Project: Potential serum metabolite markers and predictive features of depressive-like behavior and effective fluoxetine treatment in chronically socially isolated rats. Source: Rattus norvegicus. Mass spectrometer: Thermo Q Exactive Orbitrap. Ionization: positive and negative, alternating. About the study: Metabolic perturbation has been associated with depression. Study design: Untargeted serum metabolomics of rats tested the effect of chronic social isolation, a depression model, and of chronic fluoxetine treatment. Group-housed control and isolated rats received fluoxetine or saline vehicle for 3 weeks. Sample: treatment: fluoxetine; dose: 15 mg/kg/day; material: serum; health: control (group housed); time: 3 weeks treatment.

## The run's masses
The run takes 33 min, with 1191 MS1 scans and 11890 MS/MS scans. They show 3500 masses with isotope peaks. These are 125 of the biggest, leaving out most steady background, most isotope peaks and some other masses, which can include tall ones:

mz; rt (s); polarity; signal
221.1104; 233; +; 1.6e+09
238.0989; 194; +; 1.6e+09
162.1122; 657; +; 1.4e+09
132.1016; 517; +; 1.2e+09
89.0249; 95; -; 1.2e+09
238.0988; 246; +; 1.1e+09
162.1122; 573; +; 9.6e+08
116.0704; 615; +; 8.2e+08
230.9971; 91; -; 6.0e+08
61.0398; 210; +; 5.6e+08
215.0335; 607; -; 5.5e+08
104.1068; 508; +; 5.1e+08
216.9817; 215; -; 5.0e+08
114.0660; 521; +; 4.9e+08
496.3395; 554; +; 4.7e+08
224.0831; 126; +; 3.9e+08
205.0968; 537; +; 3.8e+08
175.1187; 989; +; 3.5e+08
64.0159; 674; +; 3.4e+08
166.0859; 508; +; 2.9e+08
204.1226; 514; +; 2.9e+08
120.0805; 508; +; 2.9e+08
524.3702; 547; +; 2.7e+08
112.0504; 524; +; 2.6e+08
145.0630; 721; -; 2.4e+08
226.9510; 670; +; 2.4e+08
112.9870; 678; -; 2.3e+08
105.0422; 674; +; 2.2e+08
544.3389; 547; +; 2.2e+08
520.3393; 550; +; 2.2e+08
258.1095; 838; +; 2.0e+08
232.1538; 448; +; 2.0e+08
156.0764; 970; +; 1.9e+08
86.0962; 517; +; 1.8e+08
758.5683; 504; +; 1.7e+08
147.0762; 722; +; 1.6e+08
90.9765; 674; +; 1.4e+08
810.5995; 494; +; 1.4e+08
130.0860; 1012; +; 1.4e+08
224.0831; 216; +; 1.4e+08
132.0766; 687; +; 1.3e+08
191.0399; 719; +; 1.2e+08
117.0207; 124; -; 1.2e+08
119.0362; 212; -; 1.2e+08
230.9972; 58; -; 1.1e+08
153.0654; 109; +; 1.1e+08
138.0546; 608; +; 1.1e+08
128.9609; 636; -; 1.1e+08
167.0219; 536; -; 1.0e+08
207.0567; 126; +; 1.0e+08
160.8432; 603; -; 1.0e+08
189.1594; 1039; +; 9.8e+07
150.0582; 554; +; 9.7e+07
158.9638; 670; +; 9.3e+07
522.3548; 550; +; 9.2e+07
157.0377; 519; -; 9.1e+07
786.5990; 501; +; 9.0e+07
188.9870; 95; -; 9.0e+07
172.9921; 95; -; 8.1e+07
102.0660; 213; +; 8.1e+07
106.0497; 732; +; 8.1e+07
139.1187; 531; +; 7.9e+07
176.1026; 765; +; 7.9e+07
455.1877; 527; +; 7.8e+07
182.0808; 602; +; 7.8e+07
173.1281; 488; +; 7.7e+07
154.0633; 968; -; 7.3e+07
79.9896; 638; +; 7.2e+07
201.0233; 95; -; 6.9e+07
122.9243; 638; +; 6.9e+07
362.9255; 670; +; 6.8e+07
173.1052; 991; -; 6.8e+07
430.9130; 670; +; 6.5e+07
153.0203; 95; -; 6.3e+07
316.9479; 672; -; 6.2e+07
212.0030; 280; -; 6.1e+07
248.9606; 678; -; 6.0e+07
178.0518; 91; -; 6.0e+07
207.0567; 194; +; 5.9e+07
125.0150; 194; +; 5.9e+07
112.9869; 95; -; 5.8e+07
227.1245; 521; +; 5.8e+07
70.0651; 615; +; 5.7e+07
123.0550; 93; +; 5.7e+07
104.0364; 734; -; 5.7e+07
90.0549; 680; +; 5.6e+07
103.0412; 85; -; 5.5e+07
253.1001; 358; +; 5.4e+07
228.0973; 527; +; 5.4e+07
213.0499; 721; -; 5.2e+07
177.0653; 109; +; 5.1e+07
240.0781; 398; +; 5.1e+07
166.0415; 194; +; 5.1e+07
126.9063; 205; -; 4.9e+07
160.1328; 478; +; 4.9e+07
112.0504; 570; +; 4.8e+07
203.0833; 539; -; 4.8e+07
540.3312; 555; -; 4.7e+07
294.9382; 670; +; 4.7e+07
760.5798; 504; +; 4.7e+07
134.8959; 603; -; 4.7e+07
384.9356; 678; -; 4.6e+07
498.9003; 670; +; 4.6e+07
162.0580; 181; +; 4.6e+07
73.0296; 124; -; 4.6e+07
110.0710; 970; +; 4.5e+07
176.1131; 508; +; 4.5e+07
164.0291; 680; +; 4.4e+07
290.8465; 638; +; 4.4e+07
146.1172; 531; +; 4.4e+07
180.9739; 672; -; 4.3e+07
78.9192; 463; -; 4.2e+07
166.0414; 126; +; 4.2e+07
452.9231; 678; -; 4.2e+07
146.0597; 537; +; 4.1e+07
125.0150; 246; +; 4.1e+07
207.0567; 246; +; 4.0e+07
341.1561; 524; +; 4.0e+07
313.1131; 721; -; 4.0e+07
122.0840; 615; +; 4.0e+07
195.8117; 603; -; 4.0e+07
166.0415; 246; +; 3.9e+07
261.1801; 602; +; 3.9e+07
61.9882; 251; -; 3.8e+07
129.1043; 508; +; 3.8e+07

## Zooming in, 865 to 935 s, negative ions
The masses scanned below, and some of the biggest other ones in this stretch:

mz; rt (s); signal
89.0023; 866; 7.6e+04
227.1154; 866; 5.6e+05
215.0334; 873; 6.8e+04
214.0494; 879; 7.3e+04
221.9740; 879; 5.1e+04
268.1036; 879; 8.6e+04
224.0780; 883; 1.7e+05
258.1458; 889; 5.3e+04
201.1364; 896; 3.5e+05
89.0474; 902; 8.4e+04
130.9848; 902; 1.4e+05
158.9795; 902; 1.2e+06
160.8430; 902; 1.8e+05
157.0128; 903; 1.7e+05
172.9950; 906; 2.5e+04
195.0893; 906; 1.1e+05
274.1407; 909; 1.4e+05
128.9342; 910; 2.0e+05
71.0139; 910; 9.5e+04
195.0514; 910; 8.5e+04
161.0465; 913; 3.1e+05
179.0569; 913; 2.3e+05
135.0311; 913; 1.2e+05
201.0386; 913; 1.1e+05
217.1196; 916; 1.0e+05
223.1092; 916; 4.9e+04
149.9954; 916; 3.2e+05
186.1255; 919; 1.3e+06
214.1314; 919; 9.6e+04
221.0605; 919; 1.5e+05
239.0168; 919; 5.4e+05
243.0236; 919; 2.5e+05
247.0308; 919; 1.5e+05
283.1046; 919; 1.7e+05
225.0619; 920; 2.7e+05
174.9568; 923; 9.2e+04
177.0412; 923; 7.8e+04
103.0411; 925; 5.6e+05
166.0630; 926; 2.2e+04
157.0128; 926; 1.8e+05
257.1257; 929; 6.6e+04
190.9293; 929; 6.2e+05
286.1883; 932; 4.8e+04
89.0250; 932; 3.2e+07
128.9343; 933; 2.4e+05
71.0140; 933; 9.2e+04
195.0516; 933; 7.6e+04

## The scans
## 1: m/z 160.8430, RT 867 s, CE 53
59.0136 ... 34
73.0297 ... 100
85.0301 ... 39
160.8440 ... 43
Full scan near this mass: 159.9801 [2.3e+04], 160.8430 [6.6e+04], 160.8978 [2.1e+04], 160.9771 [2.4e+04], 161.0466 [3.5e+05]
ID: Likely inorganic or metal-containing ion. This scan alone may not settle the call. (p = 0.78) The spectrum may be mixed.

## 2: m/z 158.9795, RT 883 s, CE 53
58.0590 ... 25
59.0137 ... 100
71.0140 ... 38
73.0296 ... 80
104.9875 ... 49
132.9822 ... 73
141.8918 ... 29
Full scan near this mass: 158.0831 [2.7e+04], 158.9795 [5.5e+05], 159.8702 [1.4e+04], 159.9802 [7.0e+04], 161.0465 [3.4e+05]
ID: Likely inorganic or metal-containing ion. This scan alone may not settle the call. (p = 0.78)

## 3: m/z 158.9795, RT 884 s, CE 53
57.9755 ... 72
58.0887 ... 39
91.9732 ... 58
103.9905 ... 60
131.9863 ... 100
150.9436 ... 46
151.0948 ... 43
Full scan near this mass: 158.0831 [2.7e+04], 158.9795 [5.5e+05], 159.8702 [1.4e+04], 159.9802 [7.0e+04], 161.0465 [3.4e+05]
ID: Likely inorganic or metal-containing ion. This scan alone may not settle the call. (p = 0.78)

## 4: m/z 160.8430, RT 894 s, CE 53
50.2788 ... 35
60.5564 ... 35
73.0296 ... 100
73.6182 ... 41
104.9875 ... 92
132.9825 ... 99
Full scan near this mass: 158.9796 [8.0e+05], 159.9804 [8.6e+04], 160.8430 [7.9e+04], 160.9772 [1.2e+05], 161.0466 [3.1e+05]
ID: Likely inorganic or metal-containing ion. (p = 0.80) The spectrum may be mixed.

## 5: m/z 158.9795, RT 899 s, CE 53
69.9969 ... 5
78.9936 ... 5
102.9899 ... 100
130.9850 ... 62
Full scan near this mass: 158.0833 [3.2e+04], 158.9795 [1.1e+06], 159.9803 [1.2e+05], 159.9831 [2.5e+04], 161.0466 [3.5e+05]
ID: Likely inorganic or metal-containing ion. This scan alone may not settle the call. (p = 0.78)

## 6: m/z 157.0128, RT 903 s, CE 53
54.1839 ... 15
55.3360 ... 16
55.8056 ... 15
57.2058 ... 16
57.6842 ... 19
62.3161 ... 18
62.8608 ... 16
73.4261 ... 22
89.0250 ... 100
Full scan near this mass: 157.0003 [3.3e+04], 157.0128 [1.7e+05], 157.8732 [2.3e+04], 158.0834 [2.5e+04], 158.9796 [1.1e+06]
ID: Tentative composition C5H2N4NaO-. This ion alone may not settle the call. Much of the strong signal is not assigned to this ion.

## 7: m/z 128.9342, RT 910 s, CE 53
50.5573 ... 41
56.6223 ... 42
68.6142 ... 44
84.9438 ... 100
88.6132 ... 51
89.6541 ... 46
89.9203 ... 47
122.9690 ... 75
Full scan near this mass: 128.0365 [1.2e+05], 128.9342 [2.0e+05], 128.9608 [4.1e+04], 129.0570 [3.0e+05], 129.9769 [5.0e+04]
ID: Likely inorganic or metal-containing ion. This scan alone may not settle the call. (p = 0.78) The spectrum may be mixed.

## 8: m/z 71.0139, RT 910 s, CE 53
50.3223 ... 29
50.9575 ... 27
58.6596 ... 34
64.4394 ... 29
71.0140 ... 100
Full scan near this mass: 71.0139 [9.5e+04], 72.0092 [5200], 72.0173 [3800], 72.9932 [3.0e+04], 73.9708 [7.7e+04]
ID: Tentative composition C3H3O2-. This ion alone may not settle the call. Much of the strong signal is not assigned to this ion.

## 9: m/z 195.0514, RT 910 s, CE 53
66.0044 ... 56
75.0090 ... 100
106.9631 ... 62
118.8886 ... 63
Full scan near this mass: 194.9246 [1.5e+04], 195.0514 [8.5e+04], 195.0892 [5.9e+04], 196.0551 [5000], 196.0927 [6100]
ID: Tentative composition C7H7N4O3-. This scan alone may not settle the call. Much of the strong signal is not assigned to this ion.

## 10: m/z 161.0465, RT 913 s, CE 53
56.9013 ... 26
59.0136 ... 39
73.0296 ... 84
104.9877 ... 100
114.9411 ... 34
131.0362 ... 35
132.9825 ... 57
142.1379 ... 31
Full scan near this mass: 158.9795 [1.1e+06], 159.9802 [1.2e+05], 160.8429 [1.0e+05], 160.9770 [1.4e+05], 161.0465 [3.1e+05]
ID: Tentative composition C7H5N4O-. This ion alone may not settle the call. Much of the strong signal is not assigned to this ion.

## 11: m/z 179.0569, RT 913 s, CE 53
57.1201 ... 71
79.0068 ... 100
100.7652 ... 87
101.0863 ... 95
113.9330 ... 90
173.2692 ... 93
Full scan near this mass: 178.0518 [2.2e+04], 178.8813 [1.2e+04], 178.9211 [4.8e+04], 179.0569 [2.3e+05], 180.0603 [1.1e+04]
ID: Tentative composition C7H7N4O2-. This scan alone may not settle the call. Much of the strong signal is not assigned to this ion.

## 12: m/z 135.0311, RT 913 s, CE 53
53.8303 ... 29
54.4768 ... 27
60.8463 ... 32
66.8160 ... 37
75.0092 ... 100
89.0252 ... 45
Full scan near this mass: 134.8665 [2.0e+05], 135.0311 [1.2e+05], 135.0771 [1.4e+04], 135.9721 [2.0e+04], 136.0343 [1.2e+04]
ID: Tentative composition C5H3N4O-. This scan alone may not settle the call. The spectrum may be mixed.

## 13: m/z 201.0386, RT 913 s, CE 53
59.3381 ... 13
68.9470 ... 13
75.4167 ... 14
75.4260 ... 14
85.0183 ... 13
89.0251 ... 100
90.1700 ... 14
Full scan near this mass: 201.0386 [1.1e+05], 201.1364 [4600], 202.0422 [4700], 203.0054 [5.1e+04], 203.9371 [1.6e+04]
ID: Tentative composition C7H6N4NaO2-. This ion alone may not settle the call. (p = 0.82)

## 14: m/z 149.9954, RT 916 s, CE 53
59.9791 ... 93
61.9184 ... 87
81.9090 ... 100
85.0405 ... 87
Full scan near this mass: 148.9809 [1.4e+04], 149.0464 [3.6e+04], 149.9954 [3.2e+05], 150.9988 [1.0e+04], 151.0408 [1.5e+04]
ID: Likely inorganic or metal-containing ion. (p = 0.65)

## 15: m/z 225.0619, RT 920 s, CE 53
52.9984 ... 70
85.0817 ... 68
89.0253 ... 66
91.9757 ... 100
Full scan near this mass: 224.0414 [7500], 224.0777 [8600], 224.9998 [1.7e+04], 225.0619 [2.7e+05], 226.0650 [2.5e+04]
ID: Tentative composition C8H9N4O4-. This ion alone may not settle the call. Much of the strong signal is not assigned to this ion.

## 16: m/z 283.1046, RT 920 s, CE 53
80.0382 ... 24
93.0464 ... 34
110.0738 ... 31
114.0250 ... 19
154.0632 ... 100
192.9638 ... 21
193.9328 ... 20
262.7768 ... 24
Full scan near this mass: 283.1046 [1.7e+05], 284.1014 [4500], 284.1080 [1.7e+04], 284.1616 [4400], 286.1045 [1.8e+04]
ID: Tentative composition C11H15N4O5-. (p = 0.73).
Structure candidates for C11H16N4O5 [M-H]-, most likely first: gamma-Glu-His, NC(CCC(=O)NC(Cc1cnc[nH]1)C(=O)O)C(=O)O, p=19%; none of these, p=81%
Peak assignments: 154.0632: C6H8N3O2- (C5H7NO3 lost); 93.0464: C5H5N2- (C6H10N2O5 lost); 80.0382: C4H4N2-•

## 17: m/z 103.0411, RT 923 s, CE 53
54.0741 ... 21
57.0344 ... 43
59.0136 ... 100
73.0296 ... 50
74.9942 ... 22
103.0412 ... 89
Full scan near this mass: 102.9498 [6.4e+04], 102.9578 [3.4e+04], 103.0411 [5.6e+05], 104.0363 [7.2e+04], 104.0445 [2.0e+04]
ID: No annotation.

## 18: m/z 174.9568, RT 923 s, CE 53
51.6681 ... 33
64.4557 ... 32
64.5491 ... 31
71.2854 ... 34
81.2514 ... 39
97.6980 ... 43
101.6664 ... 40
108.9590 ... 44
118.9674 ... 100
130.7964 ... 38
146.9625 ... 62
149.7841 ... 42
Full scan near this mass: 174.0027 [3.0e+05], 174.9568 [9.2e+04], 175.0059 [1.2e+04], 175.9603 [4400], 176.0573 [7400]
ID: Likely inorganic or metal-containing ion. (p = 0.80)

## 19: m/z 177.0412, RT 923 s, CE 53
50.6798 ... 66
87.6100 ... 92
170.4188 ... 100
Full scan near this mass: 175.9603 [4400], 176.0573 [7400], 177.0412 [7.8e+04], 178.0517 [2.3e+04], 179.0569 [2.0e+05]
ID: Tentative composition C7H5N4O2-. This ion alone may not settle the call. Much of the strong signal is not assigned to this ion.

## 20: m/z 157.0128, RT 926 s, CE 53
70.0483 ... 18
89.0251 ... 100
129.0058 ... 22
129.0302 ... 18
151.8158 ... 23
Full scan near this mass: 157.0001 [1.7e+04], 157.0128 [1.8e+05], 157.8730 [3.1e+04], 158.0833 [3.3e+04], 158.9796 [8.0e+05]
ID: Tentative composition C5H2N4NaO-. This ion alone may not settle the call. Much of the strong signal is not assigned to this ion.

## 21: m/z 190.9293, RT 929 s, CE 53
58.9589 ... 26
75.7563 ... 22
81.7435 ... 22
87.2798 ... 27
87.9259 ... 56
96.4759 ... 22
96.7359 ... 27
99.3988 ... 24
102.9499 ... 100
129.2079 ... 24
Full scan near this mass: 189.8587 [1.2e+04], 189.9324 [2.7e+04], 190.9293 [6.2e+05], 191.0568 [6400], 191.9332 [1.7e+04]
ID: Likely inorganic or metal-containing ion. This scan alone may not settle the call. (p = 0.78)

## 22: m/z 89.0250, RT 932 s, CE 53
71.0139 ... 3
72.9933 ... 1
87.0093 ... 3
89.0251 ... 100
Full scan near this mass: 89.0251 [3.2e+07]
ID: Likely formula C3H6O3 ([M-H]-, ion C3H5O3-). (p = 0.84).
Structure candidates for C3H6O3 [M-H]-, most likely first: Lactic acid, CC(O)C(=O)O, p=17%; 1,1-dihydroxypropan-2-one, CC(=O)C(O)O, p=8%; Dihydroxyacetone, O=C(CO)CO, p=6%; prop-2-ene-1,1,2-triol, C=C(O)C(O)O, p=5%; 3,3-dihydroxypropanal, O=CCC(O)O, p=4%; none of these, p=60%
Peak assignments: 89.0251: C3H5O3- precursor; 72.9933: C2HO3- (CH4 lost); 71.0139: C3H3O2- (H2O lost)

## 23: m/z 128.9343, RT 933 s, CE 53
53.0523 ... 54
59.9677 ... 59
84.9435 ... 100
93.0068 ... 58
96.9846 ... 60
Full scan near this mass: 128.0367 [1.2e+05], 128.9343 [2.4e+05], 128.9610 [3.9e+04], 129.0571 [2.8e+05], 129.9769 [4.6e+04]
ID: Likely inorganic or metal-containing ion. (p = 0.65) The spectrum may be mixed.

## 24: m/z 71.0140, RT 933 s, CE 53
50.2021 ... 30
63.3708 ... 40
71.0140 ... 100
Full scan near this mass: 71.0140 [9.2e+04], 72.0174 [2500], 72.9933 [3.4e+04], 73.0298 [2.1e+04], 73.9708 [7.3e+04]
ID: Tentative composition C3H3O2-. This ion alone may not settle the call.

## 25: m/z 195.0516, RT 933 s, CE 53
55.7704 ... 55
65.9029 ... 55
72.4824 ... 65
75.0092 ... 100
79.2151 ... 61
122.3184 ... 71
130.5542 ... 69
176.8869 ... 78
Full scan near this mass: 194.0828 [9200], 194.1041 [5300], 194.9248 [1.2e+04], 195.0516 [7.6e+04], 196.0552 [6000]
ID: Tentative composition C7H7N4O3-. Much of the strong signal is not assigned to this ion.

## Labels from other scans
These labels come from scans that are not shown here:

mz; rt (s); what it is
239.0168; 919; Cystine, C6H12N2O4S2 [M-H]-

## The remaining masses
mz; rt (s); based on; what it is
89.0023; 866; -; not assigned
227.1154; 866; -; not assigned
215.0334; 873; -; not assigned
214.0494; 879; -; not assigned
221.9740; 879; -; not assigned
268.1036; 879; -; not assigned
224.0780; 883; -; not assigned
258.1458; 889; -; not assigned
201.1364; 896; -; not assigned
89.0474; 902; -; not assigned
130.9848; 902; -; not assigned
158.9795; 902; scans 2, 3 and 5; probably an inorganic or metal-containing ion
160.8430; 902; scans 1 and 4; probably an inorganic or metal-containing ion
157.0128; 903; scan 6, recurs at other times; tentatively C5H2N4NaO- (the spectrum may be mixed) (perhaps background, or a peak's tail)
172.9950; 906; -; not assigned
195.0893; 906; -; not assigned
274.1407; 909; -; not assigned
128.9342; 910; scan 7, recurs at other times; probably an inorganic or metal-containing ion (perhaps background, or a peak's tail)
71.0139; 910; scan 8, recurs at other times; tentatively C3H3O2- (the spectrum may be mixed) (perhaps background, or a peak's tail)
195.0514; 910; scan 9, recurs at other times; tentatively C7H7N4O3- (the spectrum may be mixed) (perhaps background, or a peak's tail)
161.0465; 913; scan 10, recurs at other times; tentatively C7H5N4O- (the spectrum may be mixed) (perhaps background, or a peak's tail)
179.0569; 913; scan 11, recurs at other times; tentatively C7H7N4O2- (the spectrum may be mixed) (perhaps background, or a peak's tail)
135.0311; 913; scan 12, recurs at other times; tentatively C5H3N4O- (the spectrum may be mixed) (perhaps background, or a peak's tail)
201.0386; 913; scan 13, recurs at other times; tentatively C7H6N4NaO2- (perhaps background, or a peak's tail)
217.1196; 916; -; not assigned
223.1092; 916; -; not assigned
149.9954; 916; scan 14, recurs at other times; probably an inorganic or metal-containing ion (perhaps background, or a peak's tail)
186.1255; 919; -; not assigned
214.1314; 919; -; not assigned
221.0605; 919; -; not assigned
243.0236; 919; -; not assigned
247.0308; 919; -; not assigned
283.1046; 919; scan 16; tentatively C11H15N4O5-
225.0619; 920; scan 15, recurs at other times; tentatively C8H9N4O4- (the spectrum may be mixed) (perhaps background, or a peak's tail)
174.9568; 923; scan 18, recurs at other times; probably an inorganic or metal-containing ion (perhaps background, or a peak's tail)
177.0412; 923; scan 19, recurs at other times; tentatively C7H5N4O2- (the spectrum may be mixed) (perhaps background, or a peak's tail)
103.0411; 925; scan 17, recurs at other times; not assigned (perhaps background, or a peak's tail)
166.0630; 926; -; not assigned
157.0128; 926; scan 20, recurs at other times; tentatively C5H2N4NaO- (the spectrum may be mixed) (perhaps background, or a peak's tail)
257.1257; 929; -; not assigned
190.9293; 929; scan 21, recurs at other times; probably an inorganic or metal-containing ion (perhaps background, or a peak's tail)
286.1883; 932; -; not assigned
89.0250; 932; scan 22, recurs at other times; probably C3H6O3 [M-H]- (perhaps background, or a peak's tail)
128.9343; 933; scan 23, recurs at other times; probably an inorganic or metal-containing ion (perhaps background, or a peak's tail)
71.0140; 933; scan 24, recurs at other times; tentatively C3H3O2- (perhaps background, or a peak's tail)
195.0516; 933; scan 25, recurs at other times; tentatively C7H7N4O3- (the spectrum may be mixed) (perhaps background, or a peak's tail)